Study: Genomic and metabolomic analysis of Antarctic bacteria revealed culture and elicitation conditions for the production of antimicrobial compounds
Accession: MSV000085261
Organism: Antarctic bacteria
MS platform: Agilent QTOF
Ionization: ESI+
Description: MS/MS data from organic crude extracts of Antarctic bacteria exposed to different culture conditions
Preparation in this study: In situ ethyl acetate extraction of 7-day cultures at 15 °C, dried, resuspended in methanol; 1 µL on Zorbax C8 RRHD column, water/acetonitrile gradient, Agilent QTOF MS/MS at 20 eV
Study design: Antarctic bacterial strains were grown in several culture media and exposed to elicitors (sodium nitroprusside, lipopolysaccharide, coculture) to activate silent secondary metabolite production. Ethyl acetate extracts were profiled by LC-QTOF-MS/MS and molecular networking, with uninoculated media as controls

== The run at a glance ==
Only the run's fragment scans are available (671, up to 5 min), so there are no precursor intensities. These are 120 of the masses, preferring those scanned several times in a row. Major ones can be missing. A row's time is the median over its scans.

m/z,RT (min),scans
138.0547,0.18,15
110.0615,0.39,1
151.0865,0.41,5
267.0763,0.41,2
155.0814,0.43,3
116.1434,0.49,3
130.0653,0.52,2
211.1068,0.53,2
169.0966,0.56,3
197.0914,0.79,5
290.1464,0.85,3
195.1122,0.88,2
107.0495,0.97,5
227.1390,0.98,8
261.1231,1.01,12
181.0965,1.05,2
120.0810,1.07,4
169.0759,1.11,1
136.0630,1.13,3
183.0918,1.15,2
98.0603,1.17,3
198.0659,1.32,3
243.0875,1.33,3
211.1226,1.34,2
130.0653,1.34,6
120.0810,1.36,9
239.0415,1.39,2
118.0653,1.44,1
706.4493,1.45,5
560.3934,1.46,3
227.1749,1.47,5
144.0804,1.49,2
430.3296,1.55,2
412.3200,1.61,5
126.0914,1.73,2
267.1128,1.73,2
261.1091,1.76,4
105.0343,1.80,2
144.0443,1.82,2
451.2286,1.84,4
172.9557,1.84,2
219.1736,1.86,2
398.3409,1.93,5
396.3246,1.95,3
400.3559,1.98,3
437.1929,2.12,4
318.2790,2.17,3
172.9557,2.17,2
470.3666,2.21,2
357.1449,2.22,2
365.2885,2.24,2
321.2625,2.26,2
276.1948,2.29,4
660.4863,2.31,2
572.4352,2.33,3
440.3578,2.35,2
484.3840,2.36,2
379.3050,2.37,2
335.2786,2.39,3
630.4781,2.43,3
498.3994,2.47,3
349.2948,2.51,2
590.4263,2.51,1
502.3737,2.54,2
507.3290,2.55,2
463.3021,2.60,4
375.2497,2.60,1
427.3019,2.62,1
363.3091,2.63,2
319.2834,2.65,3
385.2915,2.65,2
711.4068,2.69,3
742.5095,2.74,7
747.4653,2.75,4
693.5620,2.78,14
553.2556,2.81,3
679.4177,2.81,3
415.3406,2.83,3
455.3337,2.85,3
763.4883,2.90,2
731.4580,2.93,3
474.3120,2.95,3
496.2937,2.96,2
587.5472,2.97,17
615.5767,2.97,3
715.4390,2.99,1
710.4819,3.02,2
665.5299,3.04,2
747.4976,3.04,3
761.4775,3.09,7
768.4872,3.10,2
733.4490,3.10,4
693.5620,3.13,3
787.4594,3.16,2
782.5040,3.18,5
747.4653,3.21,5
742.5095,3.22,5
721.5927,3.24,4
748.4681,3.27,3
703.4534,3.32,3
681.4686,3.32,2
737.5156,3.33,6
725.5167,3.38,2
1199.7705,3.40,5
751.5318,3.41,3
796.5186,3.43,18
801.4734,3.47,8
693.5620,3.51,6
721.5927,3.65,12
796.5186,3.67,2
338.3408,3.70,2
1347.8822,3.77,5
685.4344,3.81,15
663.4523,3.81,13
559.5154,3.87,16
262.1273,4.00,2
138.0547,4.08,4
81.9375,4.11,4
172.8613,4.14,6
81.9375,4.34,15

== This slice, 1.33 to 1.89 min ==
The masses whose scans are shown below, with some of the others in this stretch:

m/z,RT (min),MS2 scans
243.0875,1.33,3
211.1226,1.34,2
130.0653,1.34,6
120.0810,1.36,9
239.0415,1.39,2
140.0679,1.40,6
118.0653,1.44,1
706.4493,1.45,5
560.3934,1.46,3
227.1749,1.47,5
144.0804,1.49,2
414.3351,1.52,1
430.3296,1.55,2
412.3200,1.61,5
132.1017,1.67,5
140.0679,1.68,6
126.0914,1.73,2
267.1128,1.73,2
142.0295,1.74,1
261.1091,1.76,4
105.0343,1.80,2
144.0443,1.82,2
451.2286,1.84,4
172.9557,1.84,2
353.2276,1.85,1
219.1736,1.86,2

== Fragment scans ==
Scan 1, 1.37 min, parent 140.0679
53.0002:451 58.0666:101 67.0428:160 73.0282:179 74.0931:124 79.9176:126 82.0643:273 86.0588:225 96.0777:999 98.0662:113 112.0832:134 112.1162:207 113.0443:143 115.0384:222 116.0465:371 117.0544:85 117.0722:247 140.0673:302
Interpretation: C5H11NNaO2+; most likely C5H11NO2 as [M+Na]+. No structure assigned. A better scan would help confirm this. Confidence 0.80.
Annotated peaks: 53.0002 CH2NaO+ loss of C4H9NO | 58.0666 C3H8N+ loss of C2H3NaO2 | 73.0282 C3H5O2+ loss of C2H6NNa | 82.0643 C5H8N+ | 86.0588 C4H8NO+ loss of CH3NaO | 96.0777 C4H11NNa+ loss of CO2 | 140.0673 C5H11NNaO2+ (precursor)

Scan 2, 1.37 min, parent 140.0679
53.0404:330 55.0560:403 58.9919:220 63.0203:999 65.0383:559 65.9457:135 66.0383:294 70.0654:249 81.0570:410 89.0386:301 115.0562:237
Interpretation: Ion formula C5H11NNaO2+; adduct and structure open. A better scan would help confirm this. Confidence 0.91.
Annotated peaks: 65.0383 C5H5+ | 70.0654 C4H8N+ loss of CH3NaO2
Chance of each structure for C5H11NO2 [M+Na]+: VALINE, CC(C)C(N)C(=O)O: 0.13 | Norvaline, CCCC(N)C(=O)O: 0.03 | something else: 0.84

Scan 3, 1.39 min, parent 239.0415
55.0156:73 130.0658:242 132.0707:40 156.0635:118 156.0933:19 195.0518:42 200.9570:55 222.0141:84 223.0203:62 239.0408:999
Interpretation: Losses from the precursor: NH3 to 222.0141, CO2 to 195.0518.

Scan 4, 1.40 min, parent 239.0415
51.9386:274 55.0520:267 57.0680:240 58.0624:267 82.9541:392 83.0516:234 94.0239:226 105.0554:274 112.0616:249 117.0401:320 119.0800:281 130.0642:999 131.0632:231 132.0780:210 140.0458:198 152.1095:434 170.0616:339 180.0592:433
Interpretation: Fragments with one fitting formula: 119.0800 C4H11N2O2+.

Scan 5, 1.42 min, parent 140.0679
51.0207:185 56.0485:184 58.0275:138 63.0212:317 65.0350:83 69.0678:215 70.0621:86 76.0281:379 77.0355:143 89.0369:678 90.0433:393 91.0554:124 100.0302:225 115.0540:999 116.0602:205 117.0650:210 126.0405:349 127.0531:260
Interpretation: Best ion formula, uncertain: C5H11NNaO2+. A better scan would help confirm this.

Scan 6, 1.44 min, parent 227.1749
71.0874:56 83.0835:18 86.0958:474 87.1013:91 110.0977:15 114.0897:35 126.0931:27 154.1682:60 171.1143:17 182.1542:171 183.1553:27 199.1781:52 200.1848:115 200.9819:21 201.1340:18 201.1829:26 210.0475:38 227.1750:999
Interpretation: Ion formula C12H23N2O2+; adduct and structure open. Confidence 0.94. Likely class: Carboxylic acids and derivatives.
Annotated peaks: 86.0958 C5H12N+ loss of C7H11NO2 | 114.0897 C6H12NO+ loss of C6H11NO | 182.1542 C11H20NO+ loss of CH3NO | 199.1781 C11H23N2O+ loss of CO | 227.1750 C12H23N2O2+ (precursor)

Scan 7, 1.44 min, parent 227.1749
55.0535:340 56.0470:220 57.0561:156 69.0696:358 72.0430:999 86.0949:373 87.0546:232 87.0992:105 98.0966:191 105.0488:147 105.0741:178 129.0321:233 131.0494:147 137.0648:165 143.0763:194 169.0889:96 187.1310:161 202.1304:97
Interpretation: C12H23N2O2+; most likely C12H22N2O2 as [M+H]+. No structure assigned. Confidence 0.80.
Annotated peaks: 55.0535 C4H7+ loss of C8H16N2O2 | 69.0696 C5H9+ loss of C7H14N2O2 | 72.0430 C3H6NO+ loss of C9H17NO | 86.0949 C5H12N+ loss of C7H11NO2 | 87.0546 C3H7N2O+ loss of C9H16O | 98.0966 C6H12N+ loss of C6H11NO2
Chance of each structure for C12H22N2O2 [M+H]+: Cyclo-(Leu-Ile), CCC(C)C1N=C(O)C(CC(C)C)N=C1O: 0.14 | 1,8-diazacyclotetradeca-7,14-diene-7,14-diol, OC1=NCCCCCC(O)=NCCCCC1: 0.07 | something else: 0.79

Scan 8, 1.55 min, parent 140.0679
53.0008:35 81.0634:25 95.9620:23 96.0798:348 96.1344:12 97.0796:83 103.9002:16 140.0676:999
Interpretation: Best ion formula, uncertain: C5H11NNaO2+. A better scan would help confirm this.

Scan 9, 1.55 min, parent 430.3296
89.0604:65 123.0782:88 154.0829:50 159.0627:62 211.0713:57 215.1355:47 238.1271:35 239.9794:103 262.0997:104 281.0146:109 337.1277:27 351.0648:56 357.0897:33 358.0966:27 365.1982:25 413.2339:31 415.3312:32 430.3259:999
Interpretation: Best ion formula, uncertain: C27H44NO3+. A better scan would help confirm this.

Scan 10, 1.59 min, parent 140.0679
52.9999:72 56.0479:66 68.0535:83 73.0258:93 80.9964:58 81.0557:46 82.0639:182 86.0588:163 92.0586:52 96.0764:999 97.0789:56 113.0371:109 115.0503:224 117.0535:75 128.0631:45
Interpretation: Best ion formula, uncertain: C5H11NNaO2+. A better scan would help confirm this.

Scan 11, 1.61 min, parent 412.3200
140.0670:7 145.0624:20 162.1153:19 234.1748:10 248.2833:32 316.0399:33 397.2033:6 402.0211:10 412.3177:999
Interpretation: Ion formula C27H42NO2+; adduct and structure open. A better scan would help confirm this.

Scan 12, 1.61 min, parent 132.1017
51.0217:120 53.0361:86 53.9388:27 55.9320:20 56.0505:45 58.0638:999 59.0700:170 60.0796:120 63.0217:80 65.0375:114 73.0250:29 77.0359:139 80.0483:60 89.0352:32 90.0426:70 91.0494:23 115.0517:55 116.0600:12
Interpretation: C6H14NO2+; most likely C6H13NO2 as [M+H]+. No structure assigned. Confidence 0.71.
Annotated peaks: 51.0217 C4H3+ | 56.0505 C3H6N+ loss of C3H8O2 | 58.0638 C3H8N+ loss of C3H6O2 | 60.0796 C3H10N+ loss of C3H4O2 | 63.0217 C5H3+ | 65.0375 C5H5+ | 80.0483 C5H6N+
Chance of each structure: Alanine betaine, CC(C(=O)[O-])[N+](C)(C)C as [M+H]+: 0.28 | (2-methoxy-2-oxoethyl)-trimethylazanium, COC(=O)C[N+](C)(C)C as [M]+: 0.07 | Beta-alanine betaine, C[N+](C)(C)CCC(=O)[O-] as [M+H]+: 0.04 | (3-hydroxy-2-oxopropyl)-trimethylazanium, C[N+](C)(C)CC(=O)CO as [M]+: 0.04 | something else: 0.57

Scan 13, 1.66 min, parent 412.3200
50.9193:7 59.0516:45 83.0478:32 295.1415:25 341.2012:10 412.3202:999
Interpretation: Best ion formula, uncertain: C27H42NO2+.

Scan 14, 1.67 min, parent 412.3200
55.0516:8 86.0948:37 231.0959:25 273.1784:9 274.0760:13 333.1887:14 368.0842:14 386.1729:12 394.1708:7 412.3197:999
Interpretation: Ion formula C27H42NO2+; adduct and structure open. A better scan would help confirm this.

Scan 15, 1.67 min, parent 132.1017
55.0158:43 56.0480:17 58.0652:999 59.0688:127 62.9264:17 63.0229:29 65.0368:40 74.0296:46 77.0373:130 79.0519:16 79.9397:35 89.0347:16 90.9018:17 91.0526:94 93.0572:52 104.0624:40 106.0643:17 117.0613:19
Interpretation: Ion formula C6H14NO2+; adduct and structure open. A better scan would help confirm this. Confidence 0.98.
Annotated peaks: 58.0652 C3H8N+ loss of C3H6O2 | 65.0368 C5H5+
Chance of each structure: Alanine betaine, CC(C(=O)[O-])[N+](C)(C)C as [M+H]+: 0.30 | (2-methoxy-2-oxoethyl)-trimethylazanium, COC(=O)C[N+](C)(C)C as [M]+: 0.06 | Beta-alanine betaine, C[N+](C)(C)CCC(=O)[O-] as [M+H]+: 0.04 | (3-hydroxy-2-oxopropyl)-trimethylazanium, C[N+](C)(C)CC(=O)CO as [M]+: 0.03 | something else: 0.57

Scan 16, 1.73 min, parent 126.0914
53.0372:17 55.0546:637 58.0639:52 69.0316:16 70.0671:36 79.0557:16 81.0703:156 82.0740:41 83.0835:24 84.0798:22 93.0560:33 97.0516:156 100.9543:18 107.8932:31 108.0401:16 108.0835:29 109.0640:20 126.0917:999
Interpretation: Ion formula C7H12NO+; adduct and structure open. Confidence 1.00.
Annotated peaks: 55.0546 C4H7+ loss of C3H5NO | 58.0639 C3H8N+ loss of C4H4O | 81.0703 C6H9+ loss of CH3NO | 126.0917 C7H12NO+ (precursor)

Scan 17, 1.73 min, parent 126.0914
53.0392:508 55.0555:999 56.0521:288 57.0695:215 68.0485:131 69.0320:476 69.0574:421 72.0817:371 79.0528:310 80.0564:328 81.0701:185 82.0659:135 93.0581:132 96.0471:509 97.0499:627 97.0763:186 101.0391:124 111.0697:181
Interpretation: C7H12NO+; most likely C7H11NO as [M+H]+. No structure assigned. Confidence 0.90.
Annotated peaks: 53.0392 C4H5+ loss of C3H7NO | 55.0555 C4H7+ loss of C3H5NO | 57.0695 C4H9+ loss of C3H3NO | 68.0485 C4H6N+ loss of C3H6O | 69.0320 C4H5O+ loss of C3H7N | 72.0817 C4H10N+ loss of C3H2O | 79.0528 C6H7+ loss of CH5NO | 81.0701 C6H9+ loss of CH3NO | 82.0659 C5H8N+ loss of C2H4O
Chance of each structure for C7H11NO [M+H]+: cyclohexyl isocyanate, O=C=NC1CCCCC1: 0.36 | 2-Methyl-4-propyloxazole, CCCc1coc(C)n1: 0.09 | something else: 0.55

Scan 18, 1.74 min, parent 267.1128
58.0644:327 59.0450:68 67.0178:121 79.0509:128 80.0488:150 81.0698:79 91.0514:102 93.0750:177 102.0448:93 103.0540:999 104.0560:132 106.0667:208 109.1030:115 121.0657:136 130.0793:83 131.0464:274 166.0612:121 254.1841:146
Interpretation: Fragments with one fitting formula: 103.0540 C8H7+, 81.0698 C6H9+, 58.0644 C3H8N+.

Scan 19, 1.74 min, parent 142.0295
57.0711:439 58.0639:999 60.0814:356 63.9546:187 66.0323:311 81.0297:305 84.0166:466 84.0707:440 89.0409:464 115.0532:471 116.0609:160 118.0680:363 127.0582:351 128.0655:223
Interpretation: Unknown.

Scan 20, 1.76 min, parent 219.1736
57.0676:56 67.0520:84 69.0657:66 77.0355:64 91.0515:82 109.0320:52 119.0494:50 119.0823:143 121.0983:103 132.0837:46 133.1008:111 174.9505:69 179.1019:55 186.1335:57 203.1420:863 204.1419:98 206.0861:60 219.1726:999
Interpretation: C15H23O+; most likely C15H22O as [M+H]+. No structure assigned. Confidence 0.75.
Annotated peaks: 119.0494 C8H7O+ loss of C7H16 | 133.1008 C10H13+ loss of C5H10O | 203.1420 C14H19O+ loss of CH4 | 219.1726 C15H23O+ (precursor)

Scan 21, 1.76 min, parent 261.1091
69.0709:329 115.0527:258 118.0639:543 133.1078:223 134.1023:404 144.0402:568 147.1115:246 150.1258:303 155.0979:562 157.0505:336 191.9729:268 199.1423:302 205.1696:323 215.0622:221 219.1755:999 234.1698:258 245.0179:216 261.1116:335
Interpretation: Losses from the precursor: C6H10O4 to 115.0527. Fragments with one fitting formula: 69.0709 C5H9+.

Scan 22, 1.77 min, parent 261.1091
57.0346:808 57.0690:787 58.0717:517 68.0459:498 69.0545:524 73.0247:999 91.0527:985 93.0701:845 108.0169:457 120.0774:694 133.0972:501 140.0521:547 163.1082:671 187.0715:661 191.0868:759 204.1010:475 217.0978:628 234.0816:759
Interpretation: Fragments with one fitting formula: 93.0701 C7H9+, 57.0690 C4H9+, 57.0346 C3H5O+.

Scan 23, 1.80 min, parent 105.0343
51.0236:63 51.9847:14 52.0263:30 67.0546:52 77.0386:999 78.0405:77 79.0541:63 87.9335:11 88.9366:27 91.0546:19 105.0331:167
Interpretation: Best ion formula, uncertain: C7H5O+. A better scan would help confirm this. Confidence 0.65.
Annotated peaks: 51.0236 C4H3+ loss of C3H2O | 77.0386 C6H5+ loss of CO | 105.0331 C7H5O+ (precursor)

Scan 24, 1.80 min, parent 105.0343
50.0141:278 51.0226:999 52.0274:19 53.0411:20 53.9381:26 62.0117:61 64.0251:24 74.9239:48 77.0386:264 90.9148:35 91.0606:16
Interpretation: Best ion formula, uncertain: C7H5O+. Confidence 0.85.
Annotated peaks: 51.0226 C4H3+ loss of C3H2O | 77.0386 C6H5+ loss of CO
Chance of each structure for C7H4O [M+H]+: bicyclo[4.1.0]hepta-1,3,5-trien-7-one, O=c1c2ccccc12: 0.15 | C#CC=CC#CC=O (in silico): 0.06 | bicyclo[2.2.0]hexa-1(4),2,5-triene-2-carbaldehyde, O=Cc1cc2ccc1=2: 0.03 | something else: 0.76

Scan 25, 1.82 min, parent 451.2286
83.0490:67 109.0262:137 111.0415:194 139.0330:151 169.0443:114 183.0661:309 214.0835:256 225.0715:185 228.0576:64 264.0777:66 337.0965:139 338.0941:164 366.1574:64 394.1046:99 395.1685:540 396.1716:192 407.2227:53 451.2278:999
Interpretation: C22H36NaO8+; most likely C22H36O8 as [M+Na]+. No structure assigned. Another ion of the same compound would help confirm this. Confidence 0.85.
Annotated peaks: 83.0490 C5H7O+ | 109.0262 C4H6NaO2+ | 111.0415 C4H8NaO2+ | 183.0661 C9H11O4+ | 225.0715 C9H14NaO5+ | 395.1685 C18H28NaO8+ loss of C4H8 | 451.2278 C22H36NaO8+ (precursor)

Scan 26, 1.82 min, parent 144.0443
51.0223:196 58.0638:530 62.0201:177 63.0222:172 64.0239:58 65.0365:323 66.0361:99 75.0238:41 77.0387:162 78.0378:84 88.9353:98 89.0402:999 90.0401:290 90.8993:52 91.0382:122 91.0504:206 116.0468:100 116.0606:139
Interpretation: Ion formula C9H6NO+; adduct and structure open. A better scan would help confirm this. Much of the strong signal is not assigned to this ion.

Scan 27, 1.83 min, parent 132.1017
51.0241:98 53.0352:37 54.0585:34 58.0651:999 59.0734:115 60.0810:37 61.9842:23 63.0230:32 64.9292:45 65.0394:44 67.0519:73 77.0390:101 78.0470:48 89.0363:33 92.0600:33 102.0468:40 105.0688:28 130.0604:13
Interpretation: Ion formula C6H14NO2+; adduct and structure open. A better scan would help confirm this. Confidence 0.98.
Annotated peaks: 51.0241 C4H3+ | 58.0651 C3H8N+ loss of C3H6O2 | 65.0394 C5H5+
Chance of each structure: Alanine betaine, CC(C(=O)[O-])[N+](C)(C)C as [M+H]+: 0.30 | (2-methoxy-2-oxoethyl)-trimethylazanium, COC(=O)C[N+](C)(C)C as [M]+: 0.06 | Beta-alanine betaine, C[N+](C)(C)CCC(=O)[O-] as [M+H]+: 0.04 | (3-hydroxy-2-oxopropyl)-trimethylazanium, C[N+](C)(C)CC(=O)CO as [M]+: 0.03 | something else: 0.57

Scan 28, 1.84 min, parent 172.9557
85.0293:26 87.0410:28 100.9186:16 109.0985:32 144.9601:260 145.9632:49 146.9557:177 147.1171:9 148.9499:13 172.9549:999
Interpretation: Reads as inorganic or metal-containing ion. Confidence 0.80.

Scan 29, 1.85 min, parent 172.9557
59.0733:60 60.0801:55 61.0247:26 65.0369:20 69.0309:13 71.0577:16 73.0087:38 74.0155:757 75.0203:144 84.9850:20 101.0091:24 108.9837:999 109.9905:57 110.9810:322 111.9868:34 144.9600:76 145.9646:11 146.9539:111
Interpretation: Best ion formula, uncertain: C7H3Cl2O+. Confidence 0.60.
Annotated peaks: 144.9600 C6H3Cl2+ loss of CO
Chance of each structure for C7H4Cl2O2 [M+H-H2O]+: 2,6-dichlorobenzoic acid, O=C(O)c1c(Cl)cccc1Cl: 0.45 | something else: 0.55

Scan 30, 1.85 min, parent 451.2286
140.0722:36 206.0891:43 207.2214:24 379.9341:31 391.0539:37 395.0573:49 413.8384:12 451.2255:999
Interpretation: Ion formula C22H36NaO8+; adduct and structure open. Another ion of the same compound would help confirm this.

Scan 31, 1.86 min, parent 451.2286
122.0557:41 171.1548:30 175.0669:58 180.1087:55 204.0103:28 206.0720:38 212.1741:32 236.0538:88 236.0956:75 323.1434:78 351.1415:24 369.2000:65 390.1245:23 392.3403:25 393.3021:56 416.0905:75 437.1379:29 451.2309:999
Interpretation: Ion formula C22H36NaO8+; adduct and structure open. Another ion of the same compound would help confirm this.

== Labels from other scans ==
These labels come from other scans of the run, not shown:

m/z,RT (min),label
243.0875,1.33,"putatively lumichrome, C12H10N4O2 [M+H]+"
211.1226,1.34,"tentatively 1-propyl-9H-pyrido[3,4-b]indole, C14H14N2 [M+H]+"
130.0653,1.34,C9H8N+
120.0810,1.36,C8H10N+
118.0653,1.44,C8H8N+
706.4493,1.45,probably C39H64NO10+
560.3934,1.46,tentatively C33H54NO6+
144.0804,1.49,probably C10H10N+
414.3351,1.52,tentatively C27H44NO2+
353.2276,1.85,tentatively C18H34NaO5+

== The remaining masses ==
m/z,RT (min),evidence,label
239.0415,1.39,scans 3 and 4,no label
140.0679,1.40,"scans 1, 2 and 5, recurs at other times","probably C5H11NO2 [M+Na]+ (perhaps background, or a peak's tail)"
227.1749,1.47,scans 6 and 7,probably C12H22N2O2 [M+H]+
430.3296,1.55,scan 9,tentatively C27H44NO3+
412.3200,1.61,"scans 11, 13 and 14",probably C27H42NO2+
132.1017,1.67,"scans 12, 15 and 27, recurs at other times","probably C6H13NO2 [M+H]+ (perhaps background, or a peak's tail)"
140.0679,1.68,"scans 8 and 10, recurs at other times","tentatively C5H11NNaO2+ (perhaps background, or a peak's tail)"
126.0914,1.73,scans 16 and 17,probably C7H11NO [M+H]+
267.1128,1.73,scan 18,no label
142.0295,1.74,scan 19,no label
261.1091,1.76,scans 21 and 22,no label
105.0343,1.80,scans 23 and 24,tentatively C7H5O+
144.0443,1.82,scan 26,probably C9H6NO+ (the spectrum may be mixed)
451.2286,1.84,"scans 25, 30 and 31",probably C22H36O8 [M+Na]+
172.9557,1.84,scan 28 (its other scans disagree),probably an inorganic or metal-containing ion
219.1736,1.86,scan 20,probably C15H22O [M+H]+